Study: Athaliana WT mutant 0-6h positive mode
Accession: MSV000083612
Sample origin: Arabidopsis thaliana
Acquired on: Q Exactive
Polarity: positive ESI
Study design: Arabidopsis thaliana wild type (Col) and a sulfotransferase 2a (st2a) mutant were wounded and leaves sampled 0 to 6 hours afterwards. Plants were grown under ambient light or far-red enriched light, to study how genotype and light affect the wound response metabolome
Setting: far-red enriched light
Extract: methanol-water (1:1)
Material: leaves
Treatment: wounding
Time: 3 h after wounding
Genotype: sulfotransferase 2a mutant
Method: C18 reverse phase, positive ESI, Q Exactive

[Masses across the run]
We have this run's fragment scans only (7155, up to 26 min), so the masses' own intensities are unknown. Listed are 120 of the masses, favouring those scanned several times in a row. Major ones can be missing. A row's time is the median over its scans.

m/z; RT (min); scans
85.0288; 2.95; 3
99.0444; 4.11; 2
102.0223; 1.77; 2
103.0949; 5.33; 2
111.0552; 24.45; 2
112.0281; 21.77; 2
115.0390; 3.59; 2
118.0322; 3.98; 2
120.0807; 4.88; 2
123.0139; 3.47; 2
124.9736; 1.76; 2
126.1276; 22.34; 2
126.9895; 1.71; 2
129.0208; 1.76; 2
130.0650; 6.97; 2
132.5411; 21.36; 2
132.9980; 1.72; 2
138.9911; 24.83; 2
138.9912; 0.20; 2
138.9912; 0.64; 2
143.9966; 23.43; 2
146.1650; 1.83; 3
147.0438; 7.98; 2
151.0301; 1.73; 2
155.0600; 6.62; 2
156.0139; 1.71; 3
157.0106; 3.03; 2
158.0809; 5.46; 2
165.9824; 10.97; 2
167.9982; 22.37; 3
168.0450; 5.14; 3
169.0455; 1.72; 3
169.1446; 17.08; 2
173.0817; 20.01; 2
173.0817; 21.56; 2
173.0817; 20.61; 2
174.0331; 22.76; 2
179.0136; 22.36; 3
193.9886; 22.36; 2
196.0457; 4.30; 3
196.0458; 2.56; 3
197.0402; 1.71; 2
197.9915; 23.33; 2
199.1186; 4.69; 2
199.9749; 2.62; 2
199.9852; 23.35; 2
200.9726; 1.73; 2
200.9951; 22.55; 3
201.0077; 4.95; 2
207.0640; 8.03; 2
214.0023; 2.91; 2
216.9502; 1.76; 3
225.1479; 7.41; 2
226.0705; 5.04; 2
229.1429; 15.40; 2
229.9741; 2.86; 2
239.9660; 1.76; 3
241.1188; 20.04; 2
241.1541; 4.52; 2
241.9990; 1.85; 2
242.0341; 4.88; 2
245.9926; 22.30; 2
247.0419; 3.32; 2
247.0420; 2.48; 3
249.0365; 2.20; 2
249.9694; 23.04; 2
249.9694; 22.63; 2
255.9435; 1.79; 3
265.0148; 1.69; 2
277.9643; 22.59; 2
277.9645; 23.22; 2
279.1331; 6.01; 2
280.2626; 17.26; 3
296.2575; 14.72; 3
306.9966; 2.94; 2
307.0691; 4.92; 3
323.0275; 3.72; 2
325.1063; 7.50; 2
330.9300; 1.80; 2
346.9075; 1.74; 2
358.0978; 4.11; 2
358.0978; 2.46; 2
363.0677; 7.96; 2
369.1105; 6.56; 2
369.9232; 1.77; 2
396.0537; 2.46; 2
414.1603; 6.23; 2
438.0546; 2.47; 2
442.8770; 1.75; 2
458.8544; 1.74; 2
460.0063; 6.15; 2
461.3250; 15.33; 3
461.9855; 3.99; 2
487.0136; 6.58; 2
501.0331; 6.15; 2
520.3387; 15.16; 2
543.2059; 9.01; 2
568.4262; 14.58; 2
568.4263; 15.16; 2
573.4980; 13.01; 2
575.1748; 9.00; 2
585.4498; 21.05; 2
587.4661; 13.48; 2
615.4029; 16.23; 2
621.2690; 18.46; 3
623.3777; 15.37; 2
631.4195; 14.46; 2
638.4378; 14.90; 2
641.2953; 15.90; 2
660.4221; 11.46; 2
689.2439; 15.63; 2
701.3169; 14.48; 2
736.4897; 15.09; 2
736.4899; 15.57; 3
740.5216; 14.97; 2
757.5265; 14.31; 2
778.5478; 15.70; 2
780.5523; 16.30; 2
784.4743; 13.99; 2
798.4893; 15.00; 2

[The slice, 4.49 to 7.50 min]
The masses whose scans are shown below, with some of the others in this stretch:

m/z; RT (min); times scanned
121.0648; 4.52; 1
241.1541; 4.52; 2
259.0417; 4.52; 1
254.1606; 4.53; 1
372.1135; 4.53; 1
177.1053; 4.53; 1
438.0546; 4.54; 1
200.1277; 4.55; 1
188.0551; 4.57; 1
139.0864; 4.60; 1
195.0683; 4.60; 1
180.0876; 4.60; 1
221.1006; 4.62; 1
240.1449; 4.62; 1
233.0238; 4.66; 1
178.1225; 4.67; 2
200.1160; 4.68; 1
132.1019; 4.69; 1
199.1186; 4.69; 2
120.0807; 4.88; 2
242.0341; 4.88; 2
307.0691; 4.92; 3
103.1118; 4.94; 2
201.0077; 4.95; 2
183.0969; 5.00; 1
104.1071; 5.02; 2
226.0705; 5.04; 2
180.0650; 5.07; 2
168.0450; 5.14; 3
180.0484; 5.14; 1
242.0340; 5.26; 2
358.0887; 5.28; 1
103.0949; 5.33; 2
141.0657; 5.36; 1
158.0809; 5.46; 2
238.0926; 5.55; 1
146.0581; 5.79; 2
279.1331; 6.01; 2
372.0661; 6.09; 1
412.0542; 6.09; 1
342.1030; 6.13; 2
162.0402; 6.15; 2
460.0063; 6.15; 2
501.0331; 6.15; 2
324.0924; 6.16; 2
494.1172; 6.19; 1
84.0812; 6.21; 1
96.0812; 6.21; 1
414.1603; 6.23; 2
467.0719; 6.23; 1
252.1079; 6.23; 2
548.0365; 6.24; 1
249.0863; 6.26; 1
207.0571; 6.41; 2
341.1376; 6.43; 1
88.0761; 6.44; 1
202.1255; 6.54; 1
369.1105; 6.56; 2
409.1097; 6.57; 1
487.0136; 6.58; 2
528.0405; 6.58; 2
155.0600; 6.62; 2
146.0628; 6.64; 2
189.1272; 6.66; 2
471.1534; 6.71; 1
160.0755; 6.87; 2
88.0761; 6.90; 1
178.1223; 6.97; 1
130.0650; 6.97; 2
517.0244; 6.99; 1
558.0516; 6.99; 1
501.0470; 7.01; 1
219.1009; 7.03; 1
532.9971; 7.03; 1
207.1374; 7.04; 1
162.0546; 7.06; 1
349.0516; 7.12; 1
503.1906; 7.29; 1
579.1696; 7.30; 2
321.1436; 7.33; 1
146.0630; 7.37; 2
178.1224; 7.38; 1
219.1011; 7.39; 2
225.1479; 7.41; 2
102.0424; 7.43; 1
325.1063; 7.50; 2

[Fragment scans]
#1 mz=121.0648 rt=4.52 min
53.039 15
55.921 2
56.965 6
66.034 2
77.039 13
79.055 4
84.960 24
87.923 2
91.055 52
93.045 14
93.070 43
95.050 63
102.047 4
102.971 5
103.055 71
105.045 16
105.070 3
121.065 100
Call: Composition C8H9O+; not identified further.
Peak formulas, by exact mass: 53.039 C4H5+ loss of C4H4O | 77.039 C6H5+ loss of C2H4O | 79.055 C6H7+ loss of C2H2O | 91.055 C7H7+ loss of CH2O | 93.070 C7H9+ loss of CO | 95.050 C6H7O+ loss of C2H2 | 103.055 C8H7+ loss of H2O | 121.065 C8H9O+ (precursor)

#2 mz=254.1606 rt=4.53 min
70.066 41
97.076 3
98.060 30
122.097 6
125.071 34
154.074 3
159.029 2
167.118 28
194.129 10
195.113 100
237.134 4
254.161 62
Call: C11H20N5O2+; most likely C11H19N5O2 as [M+H]+. No structure assigned.
Peak formulas, by exact mass: 70.066 C4H8N+ | 98.060 C5H8NO+ | 122.097 C8H12N+ | 125.071 C6H9N2O+ | 167.118 C9H15N2O+ loss of C2H5N3O | 194.129 C10H16N3O+ loss of CH4N2O | 195.113 C10H15N2O2+ loss of CH5N3 | 237.134 C11H17N4O2+ loss of NH3 | 254.161 C11H20N5O2+ (precursor)
Candidates for C11H19N5O2 [M+H]+, with the chance of each: 0.51 Verpacamide A, NC(N)=NCCCC1NC(=O)C2CCCN2C1=O | 0.49 other

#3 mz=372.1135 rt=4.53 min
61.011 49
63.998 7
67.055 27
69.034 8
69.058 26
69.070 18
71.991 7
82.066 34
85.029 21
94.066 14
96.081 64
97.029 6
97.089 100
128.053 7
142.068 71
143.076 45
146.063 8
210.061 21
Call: C13H26NO7S2+; most likely C13H25NO7S2 as [M+H]+. No structure assigned.
Peak formulas, by exact mass: 61.011 C2H5S+ | 67.055 C5H7+ | 69.034 C4H5O+ | 69.070 C5H9+ | 71.991 C2H2NS+ | 82.066 C5H8N+ | 85.029 C4H5O2+ | 94.066 C6H8N+ | 96.081 C6H10N+ | 97.029 C5H5O2+ | 128.053 C6H10NS+ | 142.068 C7H12NS+ | 146.063 C6H12NOS+

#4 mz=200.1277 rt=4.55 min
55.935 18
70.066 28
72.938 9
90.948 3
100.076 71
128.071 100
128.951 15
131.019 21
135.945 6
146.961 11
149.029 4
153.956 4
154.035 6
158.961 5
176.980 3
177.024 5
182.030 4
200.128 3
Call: C10H18NO3+; most likely C10H17NO3 as [M+H]+. No structure assigned.
Peak formulas, by exact mass: 70.066 C4H8N+ | 100.076 C5H10NO+ | 128.071 C6H10NO2+ loss of C4H8O | 200.128 C10H18NO3+ (precursor)

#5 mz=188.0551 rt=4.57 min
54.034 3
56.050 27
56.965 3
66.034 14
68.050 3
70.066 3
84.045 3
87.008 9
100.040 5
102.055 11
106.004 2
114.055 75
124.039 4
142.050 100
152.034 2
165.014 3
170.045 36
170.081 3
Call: Composition C7H10NO5+; not identified further. Class: Carboxylic acids and derivatives.
Peak formulas, by exact mass: 56.050 C3H6N+ | 66.034 C4H4N+ | 87.008 C3H3O3+ | 100.040 C4H6NO2+ loss of C3H4O3 | 102.055 C4H8NO2+ loss of C3H2O3 | 114.055 C5H8NO2+ loss of C2H2O3 | 142.050 C6H8NO3+ loss of CH2O2 | 170.045 C7H8NO4+ loss of H2O

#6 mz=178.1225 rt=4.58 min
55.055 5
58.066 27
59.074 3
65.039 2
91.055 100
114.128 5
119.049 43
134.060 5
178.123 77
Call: Composition C11H16NO+; not identified further.
Peak formulas, by exact mass: 55.055 C4H7+ | 58.066 C3H8N+ | 91.055 C7H7+ loss of C4H9NO | 119.049 C8H7O+ loss of C3H9N | 134.060 C8H8NO+ loss of C3H8 | 178.123 C11H16NO+ (precursor)
Candidates for C11H16NO [M]+, with the chance of each: 0.09 trimethyl-(2-oxo-1-phenylethyl)azanium, C[N+](C)(C)C(C=O)c1ccccc1 | 0.09 (4-formylphenyl)methyl-trimethylazanium, C[N+](C)(C)Cc1ccc(C=O)cc1 | 0.07 trimethyl(phenacyl)azanium, C[N+](C)(C)CC(=O)c1ccccc1 | 0.75 other

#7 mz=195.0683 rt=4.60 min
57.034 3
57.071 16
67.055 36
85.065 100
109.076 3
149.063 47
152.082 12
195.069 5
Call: C7H15O4S+; most likely C7H14O4S as [M+H]+. No structure assigned.
Peak formulas, by exact mass: 57.071 C4H9+ | 67.055 C5H7+ | 85.065 C5H9O+ | 149.063 C6H13O2S+ loss of CH2O2 | 195.069 C7H15O4S+ (precursor)
Candidates for C7H14O4S [M+H]+, with the chance of each: 0.17 CS(=O)CCCCC(O)C(=O)O (in silico) | 0.83 other

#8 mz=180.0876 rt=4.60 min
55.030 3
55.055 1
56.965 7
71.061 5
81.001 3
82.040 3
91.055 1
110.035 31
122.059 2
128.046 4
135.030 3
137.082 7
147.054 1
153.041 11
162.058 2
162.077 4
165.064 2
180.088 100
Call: C7H10N5O+; most likely C7H9N5O as [M+H]+. No structure assigned.
Peak formulas, by exact mass: 55.030 C2H3N2+ | 71.061 C3H7N2+ | 82.040 C3H4N3+ loss of C4H6N2O | 110.035 C4H4N3O+ loss of C3H6N2 | 135.030 C5H3N4O+ loss of C2H7N | 137.082 C6H9N4+ loss of HNCO | 162.077 C7H8N5+ loss of H2O | 180.088 C7H10N5O+ (precursor)
Candidates for C7H9N5O [M+H]+, with the chance of each: 0.51 CN(C)c1nc2nc[nH]c2c(=O)[nH]1 | 0.49 other

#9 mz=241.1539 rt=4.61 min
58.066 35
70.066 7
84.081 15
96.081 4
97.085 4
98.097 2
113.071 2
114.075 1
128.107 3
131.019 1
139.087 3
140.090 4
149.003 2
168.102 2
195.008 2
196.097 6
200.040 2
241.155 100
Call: Composition C12H21N2O3+; not identified further.
Peak formulas, by exact mass: 58.066 C3H8N+ | 70.066 C4H8N+ | 84.081 C5H10N+ | 96.081 C6H10N+ | 98.097 C6H12N+ | 113.071 C5H9N2O+ | 128.107 C7H14NO+ | 139.087 C7H11N2O+ | 168.102 C9H14NO2+ loss of C3H7NO | 196.097 C10H14NO3+ loss of C2H7N | 241.155 C12H21N2O3+ (precursor)

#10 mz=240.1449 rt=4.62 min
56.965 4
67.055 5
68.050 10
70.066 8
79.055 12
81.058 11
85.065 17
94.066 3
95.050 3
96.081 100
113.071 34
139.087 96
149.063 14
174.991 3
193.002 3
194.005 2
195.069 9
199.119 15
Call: Composition C10H18N5O2+; not identified further. This ion alone may not settle the call.
Peak formulas, by exact mass: 67.055 C5H7+ | 68.050 C4H6N+ | 70.066 C4H8N+ | 79.055 C6H7+ | 85.065 C5H9O+ | 96.081 C6H10N+ | 113.071 C5H9N2O+ | 139.087 C7H11N2O+ | 199.119 C8H15N4O2+ loss of C2H3N

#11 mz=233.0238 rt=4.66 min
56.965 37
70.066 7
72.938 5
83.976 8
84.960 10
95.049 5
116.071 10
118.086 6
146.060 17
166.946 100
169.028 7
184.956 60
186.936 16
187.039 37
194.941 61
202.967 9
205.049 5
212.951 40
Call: Elutes with scan 7, and together they fit one molecule, C7H14O4S, as [M+H]+ there and [M+K]+ here. That would make the ion C7H14KO4S+.

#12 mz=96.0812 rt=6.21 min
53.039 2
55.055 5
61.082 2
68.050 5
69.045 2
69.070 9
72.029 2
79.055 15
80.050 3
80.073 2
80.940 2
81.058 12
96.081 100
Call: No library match. Formula: undetermined. Precursor loses NH3 to 79.055, HCN to 69.070, C2H4 to 68.050. Fragments with one fitting formula: 80.050 C5H6N+, 79.055 C6H7+, 69.070 C5H9+, 68.050 C4H6N+, 55.055 C4H7+, 53.039 C4H5+.

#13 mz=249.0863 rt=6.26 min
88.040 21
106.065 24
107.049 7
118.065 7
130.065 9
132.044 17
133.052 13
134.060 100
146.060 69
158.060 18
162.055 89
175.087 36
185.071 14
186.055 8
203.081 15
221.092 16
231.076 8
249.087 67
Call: C12H13N2O4+; most likely C12H12N2O4 as [M+H]+. No structure assigned.
Peak formulas, by exact mass: 88.040 C3H6NO2+ | 106.065 C7H8N+ | 107.049 C7H7O+ | 118.065 C8H8N+ | 130.065 C9H8N+ | 132.044 C8H6NO+ | 133.052 C8H7NO+• | 134.060 C8H8NO+ | 146.060 C9H8NO+ | 158.060 C10H8NO+ loss of C2H5NO3 | 162.055 C9H8NO2+ loss of C3H5NO2 | 175.087 C10H11N2O+ loss of C2H2O3 | 185.071 C11H9N2O+ loss of CH2O2 + H2O | 186.055 C11H8NO2+ loss of CH5NO2 | 203.081 C11H11N2O2+ loss of CH2O2 | 221.092 C11H13N2O3+ loss of CO | 231.076 C12H11N2O3+ loss of H2O | 249.087 C12H13N2O4+ (precursor)

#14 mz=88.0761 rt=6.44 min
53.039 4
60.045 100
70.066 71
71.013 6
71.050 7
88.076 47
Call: C4H10NO+; most likely C4H9NO as [M+H]+. No structure assigned.
Peak formulas, by exact mass: 53.039 C4H5+ loss of H2O + NH3 | 60.045 C2H6NO+ loss of C2H4 | 70.066 C4H8N+ loss of H2O | 71.050 C4H7O+ loss of NH3 | 88.076 C4H10NO+ (precursor)
Candidates for C4H9NO [M+H]+, with the chance of each: 0.41 N-ethylacetamide, CCNC(C)=O | 0.06 3-methylazetidin-2-ol, CC1CNC1O | 0.06 1-methylazetidin-2-ol, CN1CCC1O | 0.04 2-methylazetidin-2-ol, CC1(O)CCN1 | 0.43 other

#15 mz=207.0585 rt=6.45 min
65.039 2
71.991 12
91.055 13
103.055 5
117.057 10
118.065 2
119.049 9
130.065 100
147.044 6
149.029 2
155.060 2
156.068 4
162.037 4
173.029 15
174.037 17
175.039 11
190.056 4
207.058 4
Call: Composition C10H11N2OS+; not identified further.
Peak formulas, by exact mass: 71.991 C2H2NS+ | 91.055 C7H7+ | 103.055 C8H7+ | 117.057 C8H7N+• | 119.049 C8H7O+ loss of C2H4N2S | 130.065 C9H8N+ loss of CH3NOS | 173.029 C10H7NS+• | 207.058 C10H11N2OS+ (precursor)

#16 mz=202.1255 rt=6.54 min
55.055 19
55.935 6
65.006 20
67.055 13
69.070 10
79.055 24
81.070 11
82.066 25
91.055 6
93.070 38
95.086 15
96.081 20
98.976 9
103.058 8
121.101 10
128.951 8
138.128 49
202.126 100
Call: Level 3: C10H19NOS | [M+H]+ | 9-methanesulfinylnonanenitrile or isomer | C(CCCCCCCC#N)S(C)=O.
Peak formulas, by exact mass: 79.055 C6H7+ | 81.070 C6H9+ | 82.066 C5H8N+ | 93.070 C7H9+ | 95.086 C7H11+ | 96.081 C6H10N+ | 121.101 C9H13+ | 138.128 C9H16N+ loss of CH4OS | 202.126 C10H20NOS+ (precursor)

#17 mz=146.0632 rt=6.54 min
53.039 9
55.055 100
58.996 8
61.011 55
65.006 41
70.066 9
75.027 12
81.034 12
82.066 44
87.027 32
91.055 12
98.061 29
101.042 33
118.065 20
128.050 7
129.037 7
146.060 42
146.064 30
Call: Composition C6H12NOS+; not identified further.
Peak formulas, by exact mass: 53.039 C4H5+ loss of C2H7NOS | 55.055 C4H7+ loss of C2H5NOS | 58.996 C2H3S+ loss of C4H9NO | 61.011 C2H5S+ loss of C4H7NO | 65.006 CH5OS+ loss of C5H7N | 70.066 C4H8N+ loss of C2H4OS | 75.027 C3H7S+ loss of C3H5NO | 81.034 C5H5O+ | 82.066 C5H8N+ loss of CH4OS | 87.027 C4H7S+ loss of C2H5NO | 98.061 C5H8NO+ loss of CH4S | 101.042 C5H9S+ loss of CH3NO | 129.037 C6H9OS+ loss of NH3 | 146.064 C6H12NOS+ (precursor)

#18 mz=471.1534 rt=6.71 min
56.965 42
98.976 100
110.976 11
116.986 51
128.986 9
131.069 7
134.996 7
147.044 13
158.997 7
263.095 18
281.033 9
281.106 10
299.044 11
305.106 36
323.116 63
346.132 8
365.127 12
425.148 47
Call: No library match. Formula: undetermined.

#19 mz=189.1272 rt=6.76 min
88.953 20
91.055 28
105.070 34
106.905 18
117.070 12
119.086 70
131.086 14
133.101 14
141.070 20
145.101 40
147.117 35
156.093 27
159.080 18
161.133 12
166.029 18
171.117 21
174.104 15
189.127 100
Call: Composition C13H17O+; not identified further.
Peak formulas, by exact mass: 91.055 C7H7+ loss of C6H10O | 105.070 C8H9+ loss of C5H8O | 117.070 C9H9+ loss of C4H8O | 119.086 C9H11+ loss of C4H6O | 131.086 C10H11+ loss of C3H6O | 133.101 C10H13+ loss of C3H4O | 141.070 C11H9+ | 145.101 C11H13+ loss of C2H4O | 147.117 C11H15+ loss of C2H2O | 156.093 C12H12+• | 159.080 C11H11O+ loss of C2H6 | 161.133 C12H17+ loss of CO | 171.117 C13H15+ loss of H2O | 174.104 C12H14O+• | 189.127 C13H17O+ (precursor)

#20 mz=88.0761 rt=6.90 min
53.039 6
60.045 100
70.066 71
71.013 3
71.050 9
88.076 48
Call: C4H10NO+; most likely C4H9NO as [M+H]+. No structure assigned.
Peak formulas, by exact mass: 53.039 C4H5+ loss of H2O + NH3 | 60.045 C2H6NO+ loss of C2H4 | 70.066 C4H8N+ loss of H2O | 71.050 C4H7O+ loss of NH3 | 88.076 C4H10NO+ (precursor)
Candidates for C4H9NO [M+H]+, with the chance of each: 0.41 N-ethylacetamide, CCNC(C)=O | 0.06 3-methylazetidin-2-ol, CC1CNC1O | 0.06 1-methylazetidin-2-ol, CN1CCC1O | 0.04 2-methylazetidin-2-ol, CC1(O)CCN1 | 0.43 other

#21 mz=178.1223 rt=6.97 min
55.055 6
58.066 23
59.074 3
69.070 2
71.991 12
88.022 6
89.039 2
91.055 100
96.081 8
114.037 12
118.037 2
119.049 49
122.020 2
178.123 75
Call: Composition C11H16NO+; not identified further.
Peak formulas, by exact mass: 55.055 C4H7+ | 58.066 C3H8N+ | 91.055 C7H7+ loss of C4H9NO | 96.081 C6H10N+ loss of C5H6O | 119.049 C8H7O+ loss of C3H9N | 178.123 C11H16NO+ (precursor)
Candidates for C11H16NO [M]+, with the chance of each: 0.09 trimethyl-(2-oxo-1-phenylethyl)azanium, C[N+](C)(C)C(C=O)c1ccccc1 | 0.09 (4-formylphenyl)methyl-trimethylazanium, C[N+](C)(C)Cc1ccc(C=O)cc1 | 0.07 trimethyl(phenacyl)azanium, C[N+](C)(C)CC(=O)c1ccccc1 | 0.75 other

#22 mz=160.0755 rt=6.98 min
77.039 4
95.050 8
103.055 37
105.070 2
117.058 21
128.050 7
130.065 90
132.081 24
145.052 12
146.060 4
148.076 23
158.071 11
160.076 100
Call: Composition C10H10NO+; not identified further. Class: Indoles and derivatives.
Peak formulas, by exact mass: 95.050 C6H7O+ loss of C4H3N | 103.055 C8H7+ loss of C2H3NO | 117.058 C8H7N+• | 128.050 C9H6N+ loss of CH4O | 130.065 C9H8N+ loss of CH2O | 132.081 C9H10N+ loss of CO | 145.052 C9H7NO+• | 146.060 C9H8NO+ loss of CH2

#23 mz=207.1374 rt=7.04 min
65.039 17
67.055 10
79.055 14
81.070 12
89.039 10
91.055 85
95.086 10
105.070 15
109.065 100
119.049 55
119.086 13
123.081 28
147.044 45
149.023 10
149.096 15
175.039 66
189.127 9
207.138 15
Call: Composition C13H19O2+; not identified further.
Peak formulas, by exact mass: 65.039 C5H5+ | 67.055 C5H7+ | 79.055 C6H7+ | 81.070 C6H9+ | 89.039 C7H5+ | 91.055 C7H7+ | 95.086 C7H11+ | 105.070 C8H9+ | 109.065 C7H9O+ loss of C6H10O | 119.049 C8H7O+ loss of C5H12O | 119.086 C9H11+ loss of C4H8O2 | 123.081 C8H11O+ loss of C5H8O | 149.096 C10H13O+ loss of C3H6O | 189.127 C13H17O+ loss of H2O | 207.138 C13H19O2+ (precursor)

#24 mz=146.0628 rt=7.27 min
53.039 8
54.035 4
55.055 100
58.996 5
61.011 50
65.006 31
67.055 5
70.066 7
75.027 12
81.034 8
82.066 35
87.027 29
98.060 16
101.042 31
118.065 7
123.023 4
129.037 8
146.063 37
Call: Composition C6H12NOS+; not identified further.
Peak formulas, by exact mass: 53.039 C4H5+ loss of C2H7NOS | 54.035 C3H4N+ loss of C3H8OS | 55.055 C4H7+ loss of C2H5NOS | 58.996 C2H3S+ loss of C4H9NO | 61.011 C2H5S+ loss of C4H7NO | 65.006 CH5OS+ loss of C5H7N | 67.055 C5H7+ loss of CH5NOS | 70.066 C4H8N+ loss of C2H4OS | 75.027 C3H7S+ loss of C3H5NO | 81.034 C5H5O+ | 82.066 C5H8N+ loss of CH4OS | 87.027 C4H7S+ loss of C2H5NO | 98.060 C5H8NO+ loss of CH4S | 101.042 C5H9S+ loss of CH3NO | 129.037 C6H9OS+ loss of NH3 | 146.063 C6H12NOS+ (precursor)

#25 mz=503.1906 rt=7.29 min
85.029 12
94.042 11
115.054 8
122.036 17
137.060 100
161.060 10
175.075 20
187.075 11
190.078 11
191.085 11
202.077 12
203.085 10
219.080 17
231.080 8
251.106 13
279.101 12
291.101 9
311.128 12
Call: [M+H-H2O]+ of C26H32O11; probably Dehydrodiconiferyl alcohol 4-O-beta-D-glucopyranoside, COc1cc(C2Oc3c(OC)cc(C=CCO)cc3C2CO)ccc1OC1OC(CO)C(O)C(O)C1O or a near isomer.
Peak formulas, by exact mass: 85.029 C4H5O2+ | 94.042 C6H6O+• | 115.054 C9H7+ | 122.036 C7H6O2+• | 137.060 C8H9O2+ | 161.060 C10H9O2+ | 175.075 C11H11O2+ | 187.075 C12H11O2+ | 190.078 C15H10+• | 191.085 C15H11+ | 202.077 C16H10+• | 203.085 C16H11+ | 219.080 C16H11O+
Candidates for C26H32O11 [M+H-H2O]+, with the chance of each: 0.44 Dehydrodiconiferyl alcohol 4-O-beta-D-glucopyranoside, COc1cc(C2Oc3c(OC)cc(C=CCO)cc3C2CO)ccc1OC1OC(CO)C(O)C(O)C1O | 0.04 COc1cc(C2Oc3c(OC)cc(C=CCOC4OC(CO)C(O)C(O)C4O)cc3C2CO)ccc1O | 0.04 COc1cc(C2Oc3c(OC)cc(C=CCO)cc3C2COC2OC(CO)C(O)C(O)C2O)ccc1O | 0.48 other

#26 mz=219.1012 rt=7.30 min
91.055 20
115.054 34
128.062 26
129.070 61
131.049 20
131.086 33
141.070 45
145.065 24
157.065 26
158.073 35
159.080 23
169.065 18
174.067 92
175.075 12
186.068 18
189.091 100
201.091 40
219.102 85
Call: Composition C13H15O3+; not identified further. Possibly formed in the source.
Peak formulas, by exact mass: 91.055 C7H7+ | 115.054 C9H7+ | 128.062 C10H8+• | 129.070 C10H9+ loss of C3H6O3 | 131.049 C9H7O+ loss of C4H8O2 | 131.086 C10H11+ loss of C3H4O3 | 141.070 C11H9+ loss of C2H6O3 | 145.065 C10H9O+ loss of C3H6O2 | 157.065 C11H9O+ loss of C2H6O2 | 158.073 C11H10O+• | 159.080 C11H11O+ loss of C2H4O2 | 169.065 C12H9O+ | 174.067 C11H10O2+• | 175.075 C11H11O2+ loss of C2H4O | 186.068 C12H10O2+• | 189.091 C12H13O2+ loss of CH2O | 201.091 C13H13O2+ loss of H2O | 219.102 C13H15O3+ (precursor)

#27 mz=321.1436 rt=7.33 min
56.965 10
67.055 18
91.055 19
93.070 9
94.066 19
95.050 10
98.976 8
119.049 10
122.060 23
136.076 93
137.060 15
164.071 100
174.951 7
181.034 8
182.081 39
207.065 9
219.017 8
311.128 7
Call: Best ion formula, uncertain: C16H21N2O5+. Possibly formed in the source.
Peak formulas, by exact mass: 67.055 C5H7+ | 91.055 C7H7+ | 93.070 C7H9+ | 94.066 C6H8N+ | 95.050 C6H7O+ | 119.049 C8H7O+ | 122.060 C7H8NO+ | 136.076 C8H10NO+ | 137.060 C8H9O2+ | 164.071 C9H10NO2+ | 182.081 C9H12NO3+ | 207.065 C11H11O4+

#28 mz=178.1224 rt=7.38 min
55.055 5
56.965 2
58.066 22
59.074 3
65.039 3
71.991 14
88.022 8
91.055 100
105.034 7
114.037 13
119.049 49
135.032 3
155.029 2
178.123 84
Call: Composition C11H16NO+; not identified further.
Peak formulas, by exact mass: 55.055 C4H7+ | 58.066 C3H8N+ | 91.055 C7H7+ loss of C4H9NO | 105.034 C7H5O+ loss of C4H11N | 119.049 C8H7O+ loss of C3H9N | 178.123 C11H16NO+ (precursor)
Candidates for C11H16NO [M]+, with the chance of each: 0.09 trimethyl-(2-oxo-1-phenylethyl)azanium, C[N+](C)(C)C(C=O)c1ccccc1 | 0.09 (4-formylphenyl)methyl-trimethylazanium, C[N+](C)(C)Cc1ccc(C=O)cc1 | 0.07 trimethyl(phenacyl)azanium, C[N+](C)(C)CC(=O)c1ccccc1 | 0.75 other

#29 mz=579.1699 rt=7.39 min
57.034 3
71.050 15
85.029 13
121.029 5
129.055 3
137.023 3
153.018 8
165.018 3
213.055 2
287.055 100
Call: [M+H]+ of Kaempferitrin (C27H30O14); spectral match. CC1OC(Oc2cc(O)c3c(=O)c(OC4OC(C)C(O)C(O)C4O)c(-c4ccc(O)cc4)oc3c2)C(O)C(O)C1O Regioisomers cannot be ruled out by MS2.
Peak formulas, by exact mass: 57.034 C3H5O+ | 71.050 C4H7O+ | 85.029 C4H5O2+ | 121.029 C7H5O2+ | 153.018 C7H5O4+ | 165.018 C8H5O4+

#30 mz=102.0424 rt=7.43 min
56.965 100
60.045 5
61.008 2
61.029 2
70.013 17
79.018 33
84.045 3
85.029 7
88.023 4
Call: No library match. Formula: undetermined. Fragments with one fitting formula: 60.045 C2H6NO+.

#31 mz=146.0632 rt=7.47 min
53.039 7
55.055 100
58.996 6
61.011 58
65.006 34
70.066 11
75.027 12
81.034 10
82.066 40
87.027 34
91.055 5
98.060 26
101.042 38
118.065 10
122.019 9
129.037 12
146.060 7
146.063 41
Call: Composition C6H12NOS+; not identified further.
Peak formulas, by exact mass: 53.039 C4H5+ loss of C2H7NOS | 55.055 C4H7+ loss of C2H5NOS | 58.996 C2H3S+ loss of C4H9NO | 61.011 C2H5S+ loss of C4H7NO | 65.006 CH5OS+ loss of C5H7N | 70.066 C4H8N+ loss of C2H4OS | 75.027 C3H7S+ loss of C3H5NO | 81.034 C5H5O+ | 82.066 C5H8N+ loss of CH4OS | 87.027 C4H7S+ loss of C2H5NO | 98.060 C5H8NO+ loss of CH4S | 101.042 C5H9S+ loss of CH3NO | 129.037 C6H9OS+ loss of NH3 | 146.063 C6H12NOS+ (precursor)

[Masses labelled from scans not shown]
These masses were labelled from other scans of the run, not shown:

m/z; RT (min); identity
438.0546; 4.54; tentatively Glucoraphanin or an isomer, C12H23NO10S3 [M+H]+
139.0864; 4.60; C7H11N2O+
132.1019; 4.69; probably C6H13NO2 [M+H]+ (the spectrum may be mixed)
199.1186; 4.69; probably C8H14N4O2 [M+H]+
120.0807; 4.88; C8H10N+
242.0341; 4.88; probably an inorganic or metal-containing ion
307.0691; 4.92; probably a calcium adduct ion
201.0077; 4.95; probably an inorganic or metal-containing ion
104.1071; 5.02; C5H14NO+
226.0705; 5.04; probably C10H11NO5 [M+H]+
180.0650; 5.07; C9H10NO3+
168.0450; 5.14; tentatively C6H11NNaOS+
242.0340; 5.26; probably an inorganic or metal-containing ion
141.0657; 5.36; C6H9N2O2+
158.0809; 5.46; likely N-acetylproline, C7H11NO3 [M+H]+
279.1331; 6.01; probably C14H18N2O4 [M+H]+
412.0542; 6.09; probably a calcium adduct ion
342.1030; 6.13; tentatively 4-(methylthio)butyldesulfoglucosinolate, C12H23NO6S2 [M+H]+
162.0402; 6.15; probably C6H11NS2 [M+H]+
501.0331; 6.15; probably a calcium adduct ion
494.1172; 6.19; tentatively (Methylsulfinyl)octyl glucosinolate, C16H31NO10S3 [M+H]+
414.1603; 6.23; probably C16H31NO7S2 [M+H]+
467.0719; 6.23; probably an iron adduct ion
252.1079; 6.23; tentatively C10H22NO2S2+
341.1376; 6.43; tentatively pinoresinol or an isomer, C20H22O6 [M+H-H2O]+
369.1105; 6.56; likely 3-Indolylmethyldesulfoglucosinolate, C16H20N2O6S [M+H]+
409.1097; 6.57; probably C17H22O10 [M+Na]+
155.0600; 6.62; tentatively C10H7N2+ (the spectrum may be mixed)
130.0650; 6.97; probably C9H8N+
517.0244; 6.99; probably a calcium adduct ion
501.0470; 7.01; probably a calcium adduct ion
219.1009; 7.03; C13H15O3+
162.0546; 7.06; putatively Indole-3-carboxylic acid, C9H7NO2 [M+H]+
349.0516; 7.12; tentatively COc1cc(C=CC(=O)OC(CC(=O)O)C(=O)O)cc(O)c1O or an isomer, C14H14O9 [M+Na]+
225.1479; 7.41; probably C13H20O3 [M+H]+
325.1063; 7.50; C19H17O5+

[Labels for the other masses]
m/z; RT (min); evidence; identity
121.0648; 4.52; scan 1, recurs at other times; C8H9O+ (perhaps background, or a peak's tail)
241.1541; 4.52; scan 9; C12H21N2O3+
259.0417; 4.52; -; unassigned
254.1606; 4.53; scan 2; probably C11H19N5O2 [M+H]+
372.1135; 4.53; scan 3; probably C13H25NO7S2 [M+H]+
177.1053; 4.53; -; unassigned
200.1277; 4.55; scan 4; probably C10H17NO3 [M+H]+
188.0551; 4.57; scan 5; C7H10NO5+
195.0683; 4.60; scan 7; probably C7H14O4S [M+H]+
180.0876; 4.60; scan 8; probably C7H9N5O [M+H]+
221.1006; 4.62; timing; probably [M+Na]+ of the molecule that gives 199.1186 (C8H14N4O2)
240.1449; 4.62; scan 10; probably C10H18N5O2+
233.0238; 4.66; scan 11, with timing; probably [M+K]+ of the molecule that gives 195.0683 (C7H14O4S)
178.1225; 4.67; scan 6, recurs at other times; C11H16NO+ (perhaps background, or a peak's tail)
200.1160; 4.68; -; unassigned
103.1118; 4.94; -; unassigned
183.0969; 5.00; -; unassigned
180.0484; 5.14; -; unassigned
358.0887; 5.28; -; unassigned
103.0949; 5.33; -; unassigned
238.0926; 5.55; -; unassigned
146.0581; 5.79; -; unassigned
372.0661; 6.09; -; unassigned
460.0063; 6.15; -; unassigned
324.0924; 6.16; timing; probably [M+H-H2O]+ of the molecule that gives 342.1030 (tentatively 4-(methylthio)butyldesulfoglucosinolate)
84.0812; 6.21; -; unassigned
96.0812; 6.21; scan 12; unassigned
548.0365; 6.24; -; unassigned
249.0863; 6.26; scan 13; probably C12H12N2O4 [M+H]+
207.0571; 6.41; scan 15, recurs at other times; C10H11N2OS+ (perhaps background, or a peak's tail)
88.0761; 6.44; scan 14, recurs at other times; probably C4H9NO [M+H]+ (perhaps background, or a peak's tail)
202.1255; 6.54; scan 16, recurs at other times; tentatively 9-methanesulfinylnonanenitrile or an isomer, C10H19NOS [M+H]+ (perhaps background, or a peak's tail)
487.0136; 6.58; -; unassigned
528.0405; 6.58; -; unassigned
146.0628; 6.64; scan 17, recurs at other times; C6H12NOS+ (perhaps background, or a peak's tail)
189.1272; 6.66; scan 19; C13H17O+
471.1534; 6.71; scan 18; unassigned
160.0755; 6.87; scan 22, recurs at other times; C10H10NO+ (perhaps background, or a peak's tail)
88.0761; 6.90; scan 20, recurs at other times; probably C4H9NO [M+H]+ (perhaps background, or a peak's tail)
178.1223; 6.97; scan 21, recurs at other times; C11H16NO+ (perhaps background, or a peak's tail)
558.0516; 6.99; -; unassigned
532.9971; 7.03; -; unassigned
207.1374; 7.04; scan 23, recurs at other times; C13H19O2+ (perhaps background, or a peak's tail)
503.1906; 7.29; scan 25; likely Dehydrodiconiferyl alcohol 4-O-beta-D-glucopyranoside or an isomer, C26H32O11 [M+H-H2O]+
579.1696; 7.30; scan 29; putatively Kaempferitrin or an isomer, C27H30O14 [M+H]+
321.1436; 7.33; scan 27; tentatively C16H21N2O5+
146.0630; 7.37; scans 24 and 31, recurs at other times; C6H12NOS+ (perhaps background, or a peak's tail)
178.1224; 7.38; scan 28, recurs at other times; C11H16NO+ (perhaps background, or a peak's tail)
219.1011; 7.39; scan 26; C13H15O3+
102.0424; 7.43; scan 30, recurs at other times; unassigned (perhaps background, or a peak's tail)

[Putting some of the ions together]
- At 4.60 min, 2 masses probably come from one molecule, C7H14O4S: 195.0683 [M+H]+ and 233.0238 [M+K]+.
- At 4.69 min, 2 masses probably come from one molecule, C8H14N4O2: 199.1186 [M+H]+ and 221.1006 [M+Na]+.
- At 6.13 min, 2 masses probably come from one molecule, tentatively 4-(methylthio)butyldesulfoglucosinolate (C12H23NO6S2): 342.1030 [M+H]+ and 324.0924 [M+H-H2O]+.